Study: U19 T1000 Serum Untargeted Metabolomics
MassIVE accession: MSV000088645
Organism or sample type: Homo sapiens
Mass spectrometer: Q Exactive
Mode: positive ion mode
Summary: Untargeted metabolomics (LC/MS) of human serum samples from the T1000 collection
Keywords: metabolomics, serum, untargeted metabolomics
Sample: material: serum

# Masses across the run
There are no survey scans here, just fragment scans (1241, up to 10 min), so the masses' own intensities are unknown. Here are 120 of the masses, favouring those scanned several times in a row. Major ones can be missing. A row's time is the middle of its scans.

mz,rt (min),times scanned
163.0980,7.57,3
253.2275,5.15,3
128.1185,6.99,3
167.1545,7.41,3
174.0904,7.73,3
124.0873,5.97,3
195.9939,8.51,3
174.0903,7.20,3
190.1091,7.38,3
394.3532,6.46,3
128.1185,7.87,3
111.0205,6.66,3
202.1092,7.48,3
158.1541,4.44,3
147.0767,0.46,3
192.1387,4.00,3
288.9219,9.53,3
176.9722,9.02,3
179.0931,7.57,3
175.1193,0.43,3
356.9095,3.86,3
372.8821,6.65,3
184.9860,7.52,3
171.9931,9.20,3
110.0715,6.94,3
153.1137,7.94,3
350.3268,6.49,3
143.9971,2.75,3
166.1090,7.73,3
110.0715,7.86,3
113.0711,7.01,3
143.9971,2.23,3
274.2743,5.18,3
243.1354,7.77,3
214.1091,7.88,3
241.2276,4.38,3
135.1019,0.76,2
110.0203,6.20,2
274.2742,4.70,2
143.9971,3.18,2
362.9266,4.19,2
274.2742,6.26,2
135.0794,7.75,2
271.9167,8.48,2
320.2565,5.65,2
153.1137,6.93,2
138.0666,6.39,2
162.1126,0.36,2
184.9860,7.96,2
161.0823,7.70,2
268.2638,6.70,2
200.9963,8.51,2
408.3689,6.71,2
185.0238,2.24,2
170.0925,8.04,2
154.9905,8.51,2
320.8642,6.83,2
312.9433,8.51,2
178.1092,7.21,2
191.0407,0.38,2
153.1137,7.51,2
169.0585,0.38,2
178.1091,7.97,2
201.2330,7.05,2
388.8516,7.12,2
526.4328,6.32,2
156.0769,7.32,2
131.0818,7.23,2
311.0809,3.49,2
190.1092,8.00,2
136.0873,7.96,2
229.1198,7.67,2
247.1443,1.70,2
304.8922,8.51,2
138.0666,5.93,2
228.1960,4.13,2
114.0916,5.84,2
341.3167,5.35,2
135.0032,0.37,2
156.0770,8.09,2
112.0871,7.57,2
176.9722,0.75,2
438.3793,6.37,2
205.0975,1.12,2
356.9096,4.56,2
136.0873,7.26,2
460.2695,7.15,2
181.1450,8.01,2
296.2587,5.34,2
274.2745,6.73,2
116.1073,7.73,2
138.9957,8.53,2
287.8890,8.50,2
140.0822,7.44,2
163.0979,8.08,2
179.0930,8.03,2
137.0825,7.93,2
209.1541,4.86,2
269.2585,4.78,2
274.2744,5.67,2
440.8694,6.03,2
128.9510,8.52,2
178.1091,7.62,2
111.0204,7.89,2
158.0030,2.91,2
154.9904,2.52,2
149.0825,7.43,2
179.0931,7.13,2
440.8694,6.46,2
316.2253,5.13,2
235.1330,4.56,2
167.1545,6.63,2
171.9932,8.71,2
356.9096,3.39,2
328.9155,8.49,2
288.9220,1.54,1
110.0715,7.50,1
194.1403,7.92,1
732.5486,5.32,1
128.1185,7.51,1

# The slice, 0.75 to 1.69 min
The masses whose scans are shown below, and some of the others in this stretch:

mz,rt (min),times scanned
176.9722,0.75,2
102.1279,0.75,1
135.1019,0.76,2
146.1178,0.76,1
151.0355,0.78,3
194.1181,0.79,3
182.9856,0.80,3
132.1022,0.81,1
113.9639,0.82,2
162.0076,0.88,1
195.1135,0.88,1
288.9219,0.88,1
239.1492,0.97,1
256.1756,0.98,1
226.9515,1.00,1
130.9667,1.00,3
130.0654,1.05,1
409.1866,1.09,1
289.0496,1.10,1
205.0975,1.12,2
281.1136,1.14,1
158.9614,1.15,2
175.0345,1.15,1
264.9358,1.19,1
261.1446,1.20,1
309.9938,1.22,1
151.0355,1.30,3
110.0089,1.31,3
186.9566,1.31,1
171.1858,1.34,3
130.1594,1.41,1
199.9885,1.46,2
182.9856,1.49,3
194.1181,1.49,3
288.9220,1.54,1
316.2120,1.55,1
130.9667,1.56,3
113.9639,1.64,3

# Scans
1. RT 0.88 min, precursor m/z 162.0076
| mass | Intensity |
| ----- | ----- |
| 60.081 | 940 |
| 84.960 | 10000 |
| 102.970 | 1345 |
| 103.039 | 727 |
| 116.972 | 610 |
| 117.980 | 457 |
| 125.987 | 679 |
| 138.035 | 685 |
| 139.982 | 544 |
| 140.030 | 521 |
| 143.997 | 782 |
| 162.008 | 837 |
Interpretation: Reads as inorganic or metal-containing ion.

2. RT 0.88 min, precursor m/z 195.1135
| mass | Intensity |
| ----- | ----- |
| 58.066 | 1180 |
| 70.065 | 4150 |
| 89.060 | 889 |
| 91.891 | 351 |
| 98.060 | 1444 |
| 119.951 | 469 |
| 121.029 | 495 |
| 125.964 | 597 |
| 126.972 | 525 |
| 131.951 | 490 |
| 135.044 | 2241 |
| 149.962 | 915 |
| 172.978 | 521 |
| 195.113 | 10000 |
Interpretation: Tentatively O=C1C2CCCN2C(=O)C2CCCN12 or a related isomer (C10H14N2O2, [M+H]+).
Peaks:
  58.066 = C3H8N+
  70.065 = C4H8N+
  98.060 = C5H8NO+ loss of C5H7NO
  121.029 = C7H5O2+ loss of C3H10N2
  135.044 = C8H7O2+ loss of C2H8N2
  195.113 = precursor

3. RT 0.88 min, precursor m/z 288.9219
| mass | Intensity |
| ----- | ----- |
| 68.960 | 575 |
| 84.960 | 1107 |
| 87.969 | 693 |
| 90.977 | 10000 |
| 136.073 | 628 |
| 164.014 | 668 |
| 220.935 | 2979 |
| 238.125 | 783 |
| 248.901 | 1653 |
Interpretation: Reads as inorganic or metal-containing ion.

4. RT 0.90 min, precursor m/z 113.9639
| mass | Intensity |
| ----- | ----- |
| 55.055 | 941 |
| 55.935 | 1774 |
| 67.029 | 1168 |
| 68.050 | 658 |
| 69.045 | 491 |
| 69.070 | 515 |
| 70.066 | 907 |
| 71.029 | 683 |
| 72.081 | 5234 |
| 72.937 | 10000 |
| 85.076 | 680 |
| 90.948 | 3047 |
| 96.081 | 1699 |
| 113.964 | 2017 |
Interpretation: Reads as iron adduct ion (FeC2H4NO+). This scan alone may not settle the call.

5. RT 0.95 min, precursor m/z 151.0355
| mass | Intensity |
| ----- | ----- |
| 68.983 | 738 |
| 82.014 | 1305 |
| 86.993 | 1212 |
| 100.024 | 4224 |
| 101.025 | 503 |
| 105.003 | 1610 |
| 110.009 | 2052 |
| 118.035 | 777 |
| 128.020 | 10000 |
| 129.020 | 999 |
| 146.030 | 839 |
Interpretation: Reads as magnesium adduct ion (MgC5H7N2O2+).

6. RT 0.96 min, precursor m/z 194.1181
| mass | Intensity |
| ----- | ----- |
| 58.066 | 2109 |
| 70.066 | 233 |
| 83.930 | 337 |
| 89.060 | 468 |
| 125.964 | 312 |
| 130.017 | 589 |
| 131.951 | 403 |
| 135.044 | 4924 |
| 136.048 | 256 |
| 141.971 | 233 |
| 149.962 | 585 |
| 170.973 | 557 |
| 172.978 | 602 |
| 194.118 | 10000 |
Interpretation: Best ion formula, uncertain: C11H16NO2+.
Peaks:
  58.066 = C3H8N+
  70.066 = C4H8N+
  135.044 = C8H7O2+ loss of C3H9N
  194.118 = precursor
Ranked candidates for C11H16NO2 [M]+:
  (3-carboxyphenyl)methyl-trimethylazanium, C[N+](C)(C)Cc1cccc(C(=O)O)c1, p=0.40
  (4-carboxyphenyl)methyl-trimethylazanium, C[N+](C)(C)Cc1ccc(C(=O)O)cc1, p=0.05
  none of these, p=0.55

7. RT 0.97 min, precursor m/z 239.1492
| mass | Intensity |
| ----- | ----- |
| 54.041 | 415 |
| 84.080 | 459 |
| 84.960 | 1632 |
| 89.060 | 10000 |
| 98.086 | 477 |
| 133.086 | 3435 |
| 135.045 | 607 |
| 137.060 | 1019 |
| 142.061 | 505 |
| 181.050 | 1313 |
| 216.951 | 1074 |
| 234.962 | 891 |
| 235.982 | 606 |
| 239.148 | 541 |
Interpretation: Likely pentaethylene glycol, OCCOCCOCCOCCOCCO (C10H22O6, [M+H]+). Likely class: Organooxygen compounds.
Peaks:
  89.060 = C4H9O2+ (*CCOCCO)
  133.086 = C6H13O3+ (*CCOCCOCCO)
  137.060 = C8H9O2+
  239.148 = precursor
Ranked candidates for C10H22O6 [M+H]+:
  pentaethylene glycol, OCCOCCOCCOCCOCCO, p=0.83
  none of these, p=0.17

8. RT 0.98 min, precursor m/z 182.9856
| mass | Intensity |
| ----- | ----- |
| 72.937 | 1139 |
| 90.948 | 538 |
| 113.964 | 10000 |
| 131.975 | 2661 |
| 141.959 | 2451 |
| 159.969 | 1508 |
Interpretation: Reads as inorganic or metal-containing ion.

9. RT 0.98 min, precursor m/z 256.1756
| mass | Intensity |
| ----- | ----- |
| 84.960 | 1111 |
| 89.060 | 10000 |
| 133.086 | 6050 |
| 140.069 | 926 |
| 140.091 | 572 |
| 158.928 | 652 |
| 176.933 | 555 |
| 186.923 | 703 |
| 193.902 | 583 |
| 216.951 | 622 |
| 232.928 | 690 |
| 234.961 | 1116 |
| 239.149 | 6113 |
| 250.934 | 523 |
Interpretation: Appears at about the same time as scan 7, and the two masses fit one molecule, C10H22O6, as [M+H]+ there and [M+NH4]+ here. Likely pentaethylene glycol, OCCOCCOCCOCCOCCO (C10H22O6, [M+NH4]+). Likely class: Organooxygen compounds.
Peaks:
  89.060 = C4H9O2+ (*CCOCCO)
  133.086 = C6H13O3+ (*CCOCCOCCO)
  239.149 = C10H23O6+ loss of NH3
Ranked candidates for C10H22O6 [M+NH4]+:
  pentaethylene glycol, OCCOCCOCCOCCOCCO, p=0.80
  none of these, p=0.20

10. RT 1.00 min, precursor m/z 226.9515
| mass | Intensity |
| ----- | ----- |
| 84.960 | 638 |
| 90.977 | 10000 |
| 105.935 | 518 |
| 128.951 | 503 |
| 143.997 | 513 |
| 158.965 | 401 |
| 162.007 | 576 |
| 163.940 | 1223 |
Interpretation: Reads as salt cluster ion.

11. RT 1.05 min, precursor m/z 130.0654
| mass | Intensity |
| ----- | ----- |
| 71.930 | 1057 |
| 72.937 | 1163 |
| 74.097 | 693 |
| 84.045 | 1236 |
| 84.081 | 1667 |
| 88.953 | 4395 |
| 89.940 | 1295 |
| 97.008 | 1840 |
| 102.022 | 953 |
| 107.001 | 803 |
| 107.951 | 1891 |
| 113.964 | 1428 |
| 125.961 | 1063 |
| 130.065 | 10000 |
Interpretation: Best ion formula, uncertain: C9H8N+. May be an in-source fragment. Much of the strong signal is not assigned to this ion.

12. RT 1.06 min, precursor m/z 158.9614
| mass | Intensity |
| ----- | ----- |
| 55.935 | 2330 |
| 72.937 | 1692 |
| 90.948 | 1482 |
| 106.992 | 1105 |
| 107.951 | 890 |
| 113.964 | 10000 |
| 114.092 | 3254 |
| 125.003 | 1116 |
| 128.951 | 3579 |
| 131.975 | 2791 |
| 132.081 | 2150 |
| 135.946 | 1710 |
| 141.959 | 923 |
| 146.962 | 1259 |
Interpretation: Reads as salt cluster ion.

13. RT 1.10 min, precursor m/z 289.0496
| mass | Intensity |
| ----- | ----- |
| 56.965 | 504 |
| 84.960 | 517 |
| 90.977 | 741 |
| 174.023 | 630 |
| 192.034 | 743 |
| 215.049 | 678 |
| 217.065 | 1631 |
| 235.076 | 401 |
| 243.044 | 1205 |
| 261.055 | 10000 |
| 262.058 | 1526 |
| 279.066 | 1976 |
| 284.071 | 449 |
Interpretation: Losses from the precursor: CO to 261.055, CH2O2 to 243.044. Ranked ion formulas (unconfirmed): C10H13N2O6S+, score 0.13.

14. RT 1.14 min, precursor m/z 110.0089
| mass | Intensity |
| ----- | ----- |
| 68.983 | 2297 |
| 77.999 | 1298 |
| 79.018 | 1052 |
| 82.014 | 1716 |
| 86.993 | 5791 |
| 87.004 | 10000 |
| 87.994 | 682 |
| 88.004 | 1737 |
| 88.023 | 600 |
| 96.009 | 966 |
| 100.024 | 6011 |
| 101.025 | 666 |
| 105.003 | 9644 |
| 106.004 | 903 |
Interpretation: Reads as magnesium adduct ion (MgC3H4NO2+).

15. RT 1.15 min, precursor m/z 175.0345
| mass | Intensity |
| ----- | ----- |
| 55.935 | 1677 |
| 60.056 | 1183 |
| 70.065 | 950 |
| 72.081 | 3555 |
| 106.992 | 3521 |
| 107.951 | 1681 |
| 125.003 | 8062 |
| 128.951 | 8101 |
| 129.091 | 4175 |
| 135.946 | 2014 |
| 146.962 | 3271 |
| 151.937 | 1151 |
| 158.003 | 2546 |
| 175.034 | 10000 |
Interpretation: Unknown.

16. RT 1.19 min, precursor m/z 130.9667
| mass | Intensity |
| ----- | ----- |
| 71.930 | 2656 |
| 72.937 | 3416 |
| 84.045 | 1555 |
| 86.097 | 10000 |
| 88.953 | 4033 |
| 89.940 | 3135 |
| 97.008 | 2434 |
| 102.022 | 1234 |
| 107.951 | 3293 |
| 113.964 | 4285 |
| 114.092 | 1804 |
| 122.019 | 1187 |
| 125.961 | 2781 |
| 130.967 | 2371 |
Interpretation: Reads as iron adduct ion (FeC2H5NO2+).

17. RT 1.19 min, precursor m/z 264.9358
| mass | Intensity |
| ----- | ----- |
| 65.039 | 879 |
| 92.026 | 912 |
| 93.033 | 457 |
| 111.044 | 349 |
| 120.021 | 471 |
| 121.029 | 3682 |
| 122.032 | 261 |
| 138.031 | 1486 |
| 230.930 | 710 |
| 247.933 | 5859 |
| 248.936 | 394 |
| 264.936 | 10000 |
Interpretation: Not annotated.

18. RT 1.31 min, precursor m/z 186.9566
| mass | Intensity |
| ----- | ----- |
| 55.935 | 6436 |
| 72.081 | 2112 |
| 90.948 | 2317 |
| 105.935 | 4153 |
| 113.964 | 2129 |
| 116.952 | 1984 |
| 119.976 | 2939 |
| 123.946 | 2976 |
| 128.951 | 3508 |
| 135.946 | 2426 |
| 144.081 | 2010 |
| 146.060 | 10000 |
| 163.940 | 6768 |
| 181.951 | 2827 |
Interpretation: Reads as inorganic or metal-containing ion.

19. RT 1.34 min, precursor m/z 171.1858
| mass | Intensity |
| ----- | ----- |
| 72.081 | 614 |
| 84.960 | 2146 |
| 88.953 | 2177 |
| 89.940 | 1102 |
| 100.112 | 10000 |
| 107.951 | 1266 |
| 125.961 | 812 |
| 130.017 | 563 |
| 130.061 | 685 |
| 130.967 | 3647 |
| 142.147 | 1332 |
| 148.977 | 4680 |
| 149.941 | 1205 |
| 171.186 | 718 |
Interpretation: Best ion formula, uncertain: C10H23N2+. Much of the strong signal is not assigned to this ion.

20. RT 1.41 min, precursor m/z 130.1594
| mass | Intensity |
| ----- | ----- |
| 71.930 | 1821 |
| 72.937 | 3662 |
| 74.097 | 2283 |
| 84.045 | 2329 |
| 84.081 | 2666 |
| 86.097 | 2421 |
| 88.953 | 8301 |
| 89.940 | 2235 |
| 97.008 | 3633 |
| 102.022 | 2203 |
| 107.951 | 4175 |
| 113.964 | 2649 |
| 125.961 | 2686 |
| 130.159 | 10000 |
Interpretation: Best ion formula, uncertain: C8H20N+. This scan alone may not settle the call. Much of the strong signal is not assigned to this ion.

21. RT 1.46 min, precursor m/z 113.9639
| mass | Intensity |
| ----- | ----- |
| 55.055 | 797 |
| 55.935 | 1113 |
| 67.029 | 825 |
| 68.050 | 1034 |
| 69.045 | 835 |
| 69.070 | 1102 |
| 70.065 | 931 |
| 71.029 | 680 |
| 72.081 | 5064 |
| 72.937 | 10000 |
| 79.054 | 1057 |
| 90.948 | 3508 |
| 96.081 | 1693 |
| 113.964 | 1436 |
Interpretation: Reads as iron adduct ion (FeC2H4NO+). This scan alone may not settle the call.

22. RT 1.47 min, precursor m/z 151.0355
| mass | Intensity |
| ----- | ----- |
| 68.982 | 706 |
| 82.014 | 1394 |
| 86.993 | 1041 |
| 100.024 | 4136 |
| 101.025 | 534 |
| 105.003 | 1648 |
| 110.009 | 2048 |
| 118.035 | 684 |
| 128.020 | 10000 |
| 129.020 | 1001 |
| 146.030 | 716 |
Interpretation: Reads as magnesium adduct ion (MgC5H7N2O2+).

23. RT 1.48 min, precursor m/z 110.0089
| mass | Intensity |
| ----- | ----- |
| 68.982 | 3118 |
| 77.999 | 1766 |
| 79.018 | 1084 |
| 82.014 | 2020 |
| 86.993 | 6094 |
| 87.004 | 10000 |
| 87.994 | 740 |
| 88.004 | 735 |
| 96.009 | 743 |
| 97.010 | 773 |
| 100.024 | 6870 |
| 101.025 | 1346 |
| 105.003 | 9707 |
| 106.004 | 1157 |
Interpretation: Reads as magnesium adduct ion (MgC3H4NO2+).

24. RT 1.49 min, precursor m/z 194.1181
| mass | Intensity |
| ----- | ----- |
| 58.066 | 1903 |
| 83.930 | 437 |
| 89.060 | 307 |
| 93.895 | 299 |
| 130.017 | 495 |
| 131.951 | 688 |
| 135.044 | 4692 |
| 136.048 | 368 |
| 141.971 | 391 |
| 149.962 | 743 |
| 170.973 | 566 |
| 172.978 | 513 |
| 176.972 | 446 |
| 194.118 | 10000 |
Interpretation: Best ion formula, uncertain: C11H16NO2+.
Peaks:
  58.066 = C3H8N+
  135.044 = C8H7O2+ loss of C3H9N
  194.118 = precursor
Ranked candidates for C11H16NO2 [M]+:
  (3-carboxyphenyl)methyl-trimethylazanium, C[N+](C)(C)Cc1cccc(C(=O)O)c1, p=0.40
  (4-carboxyphenyl)methyl-trimethylazanium, C[N+](C)(C)Cc1ccc(C(=O)O)cc1, p=0.05
  none of these, p=0.55

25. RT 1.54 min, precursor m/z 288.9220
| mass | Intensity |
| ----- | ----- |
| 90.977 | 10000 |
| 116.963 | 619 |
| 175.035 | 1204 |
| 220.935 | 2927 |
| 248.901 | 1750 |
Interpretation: Reads as inorganic or metal-containing ion.

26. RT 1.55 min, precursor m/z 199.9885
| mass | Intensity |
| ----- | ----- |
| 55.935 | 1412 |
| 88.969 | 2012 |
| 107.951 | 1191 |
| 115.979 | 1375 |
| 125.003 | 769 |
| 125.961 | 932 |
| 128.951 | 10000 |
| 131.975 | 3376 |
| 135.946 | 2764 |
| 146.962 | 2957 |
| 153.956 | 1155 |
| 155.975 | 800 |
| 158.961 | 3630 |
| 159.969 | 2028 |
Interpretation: Reads as inorganic or metal-containing ion.

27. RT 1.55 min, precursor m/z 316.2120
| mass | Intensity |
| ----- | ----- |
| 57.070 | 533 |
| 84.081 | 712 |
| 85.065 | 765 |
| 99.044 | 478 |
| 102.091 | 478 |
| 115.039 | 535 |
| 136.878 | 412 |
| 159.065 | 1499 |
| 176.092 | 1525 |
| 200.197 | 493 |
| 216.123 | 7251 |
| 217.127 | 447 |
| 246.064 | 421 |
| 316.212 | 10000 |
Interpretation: Tentatively COC(=O)CCC(=O)OCCN1C(C)(C)CC(O)CC1(C)C (C16H29NO5, [M+H]+).
Peaks:
  57.070 = C4H9+
  84.081 = C5H10N+
  85.065 = C5H9O+
  99.044 = C5H7O2+
  102.091 = C5H12NO+
  115.039 = C5H7O3+
  159.065 = C7H11O4+
  176.092 = C7H14NO4+
  216.123 = C10H18NO4+
  316.212 = precursor
Ranked candidates for C16H29NO5 [M+H]+:
  COC(=O)CCC(=O)OCCN1C(C)(C)CC(O)CC1(C)C, p=0.63
  C=C(CC(=O)OC)OOCCN1C(C)(C)CC(O)CC1(C)C, p=0.06
  COC(=O)CCC(=O)OCCN1C(C)(C)CCC(O)C1(C)C, p=0.03
  none of these, p=0.28

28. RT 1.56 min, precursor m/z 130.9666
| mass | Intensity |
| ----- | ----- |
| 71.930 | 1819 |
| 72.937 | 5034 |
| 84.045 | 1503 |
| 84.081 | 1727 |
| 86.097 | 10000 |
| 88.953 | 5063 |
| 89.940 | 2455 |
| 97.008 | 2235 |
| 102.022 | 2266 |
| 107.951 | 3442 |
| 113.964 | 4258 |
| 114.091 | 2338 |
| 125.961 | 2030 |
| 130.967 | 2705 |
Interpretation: Reads as iron adduct ion (FeC2H5NO2+).

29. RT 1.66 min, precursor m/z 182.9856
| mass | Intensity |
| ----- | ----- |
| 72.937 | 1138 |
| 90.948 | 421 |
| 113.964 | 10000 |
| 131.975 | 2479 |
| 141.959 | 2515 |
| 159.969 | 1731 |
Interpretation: Reads as inorganic or metal-containing ion.

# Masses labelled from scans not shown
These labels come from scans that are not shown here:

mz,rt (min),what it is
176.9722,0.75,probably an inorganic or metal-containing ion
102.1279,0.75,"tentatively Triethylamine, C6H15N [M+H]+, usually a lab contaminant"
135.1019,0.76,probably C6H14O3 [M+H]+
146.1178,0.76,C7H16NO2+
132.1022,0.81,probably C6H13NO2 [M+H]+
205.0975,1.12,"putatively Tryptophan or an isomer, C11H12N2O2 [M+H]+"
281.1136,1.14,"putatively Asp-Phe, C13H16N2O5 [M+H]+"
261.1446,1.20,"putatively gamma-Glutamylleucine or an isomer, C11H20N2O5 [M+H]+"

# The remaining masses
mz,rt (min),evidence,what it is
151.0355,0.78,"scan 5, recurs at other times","probably a magnesium adduct ion (perhaps background, or a peak's tail)"
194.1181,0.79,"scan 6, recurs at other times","tentatively C11H16NO2+ (perhaps background, or a peak's tail)"
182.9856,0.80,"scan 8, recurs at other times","probably an inorganic or metal-containing ion (perhaps background, or a peak's tail)"
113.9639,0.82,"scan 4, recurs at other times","probably an iron adduct ion (perhaps background, or a peak's tail)"
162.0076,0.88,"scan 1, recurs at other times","probably an inorganic or metal-containing ion (perhaps background, or a peak's tail)"
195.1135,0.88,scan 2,"tentatively O=C1C2CCCN2C(=O)C2CCCN12 or an isomer, C10H14N2O2 [M+H]+"
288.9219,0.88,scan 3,probably an inorganic or metal-containing ion
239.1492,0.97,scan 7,"likely pentaethylene glycol, C10H22O6 [M+H]+, usually a lab contaminant"
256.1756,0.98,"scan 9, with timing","probably [M+NH4]+ of the molecule that gives 239.1492 (likely pentaethylene glycol), usually a lab contaminant"
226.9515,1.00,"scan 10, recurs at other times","probably a salt cluster ion (perhaps background, or a peak's tail)"
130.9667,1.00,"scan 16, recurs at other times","probably an iron adduct ion (perhaps background, or a peak's tail)"
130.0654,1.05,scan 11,tentatively C9H8N+ (the spectrum may be mixed)
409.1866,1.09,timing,probably [2M+H]+ of the molecule that gives 205.0975 (putatively Tryptophan or an isomer)
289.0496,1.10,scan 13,unknown
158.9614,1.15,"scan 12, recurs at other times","probably a salt cluster ion (perhaps background, or a peak's tail)"
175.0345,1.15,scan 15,unknown
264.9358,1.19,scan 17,unknown
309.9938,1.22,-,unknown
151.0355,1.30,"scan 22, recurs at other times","probably a magnesium adduct ion (perhaps background, or a peak's tail)"
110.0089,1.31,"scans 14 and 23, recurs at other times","probably a magnesium adduct ion (perhaps background, or a peak's tail)"
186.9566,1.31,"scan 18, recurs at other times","probably an inorganic or metal-containing ion (perhaps background, or a peak's tail)"
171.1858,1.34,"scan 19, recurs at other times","tentatively C10H23N2+ (the spectrum may be mixed) (perhaps background, or a peak's tail)"
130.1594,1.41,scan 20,tentatively C8H20N+ (the spectrum may be mixed)
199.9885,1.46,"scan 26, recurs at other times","probably an inorganic or metal-containing ion (perhaps background, or a peak's tail)"
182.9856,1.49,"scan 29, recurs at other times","probably an inorganic or metal-containing ion (perhaps background, or a peak's tail)"
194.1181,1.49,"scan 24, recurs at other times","tentatively C11H16NO2+ (perhaps background, or a peak's tail)"
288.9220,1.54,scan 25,probably an inorganic or metal-containing ion
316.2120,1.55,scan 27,"tentatively COC(=O)CCC(=O)OCCN1C(C)(C)CC(O)CC1(C)C, C16H29NO5 [M+H]+, usually a lab contaminant"
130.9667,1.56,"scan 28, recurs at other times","probably an iron adduct ion (perhaps background, or a peak's tail)"
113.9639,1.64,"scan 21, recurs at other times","probably an iron adduct ion (perhaps background, or a peak's tail)"

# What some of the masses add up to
- At 0.97 min, 2 masses probably come from one molecule, likely pentaethylene glycol (C10H22O6), usually a lab contaminant: 239.1492 [M+H]+ and 256.1756 [M+NH4]+.
- At 1.12 min, 2 masses probably come from one molecule, putatively Tryptophan or an isomer (C11H12N2O2): 205.0975 [M+H]+ and 409.1866 [2M+H]+.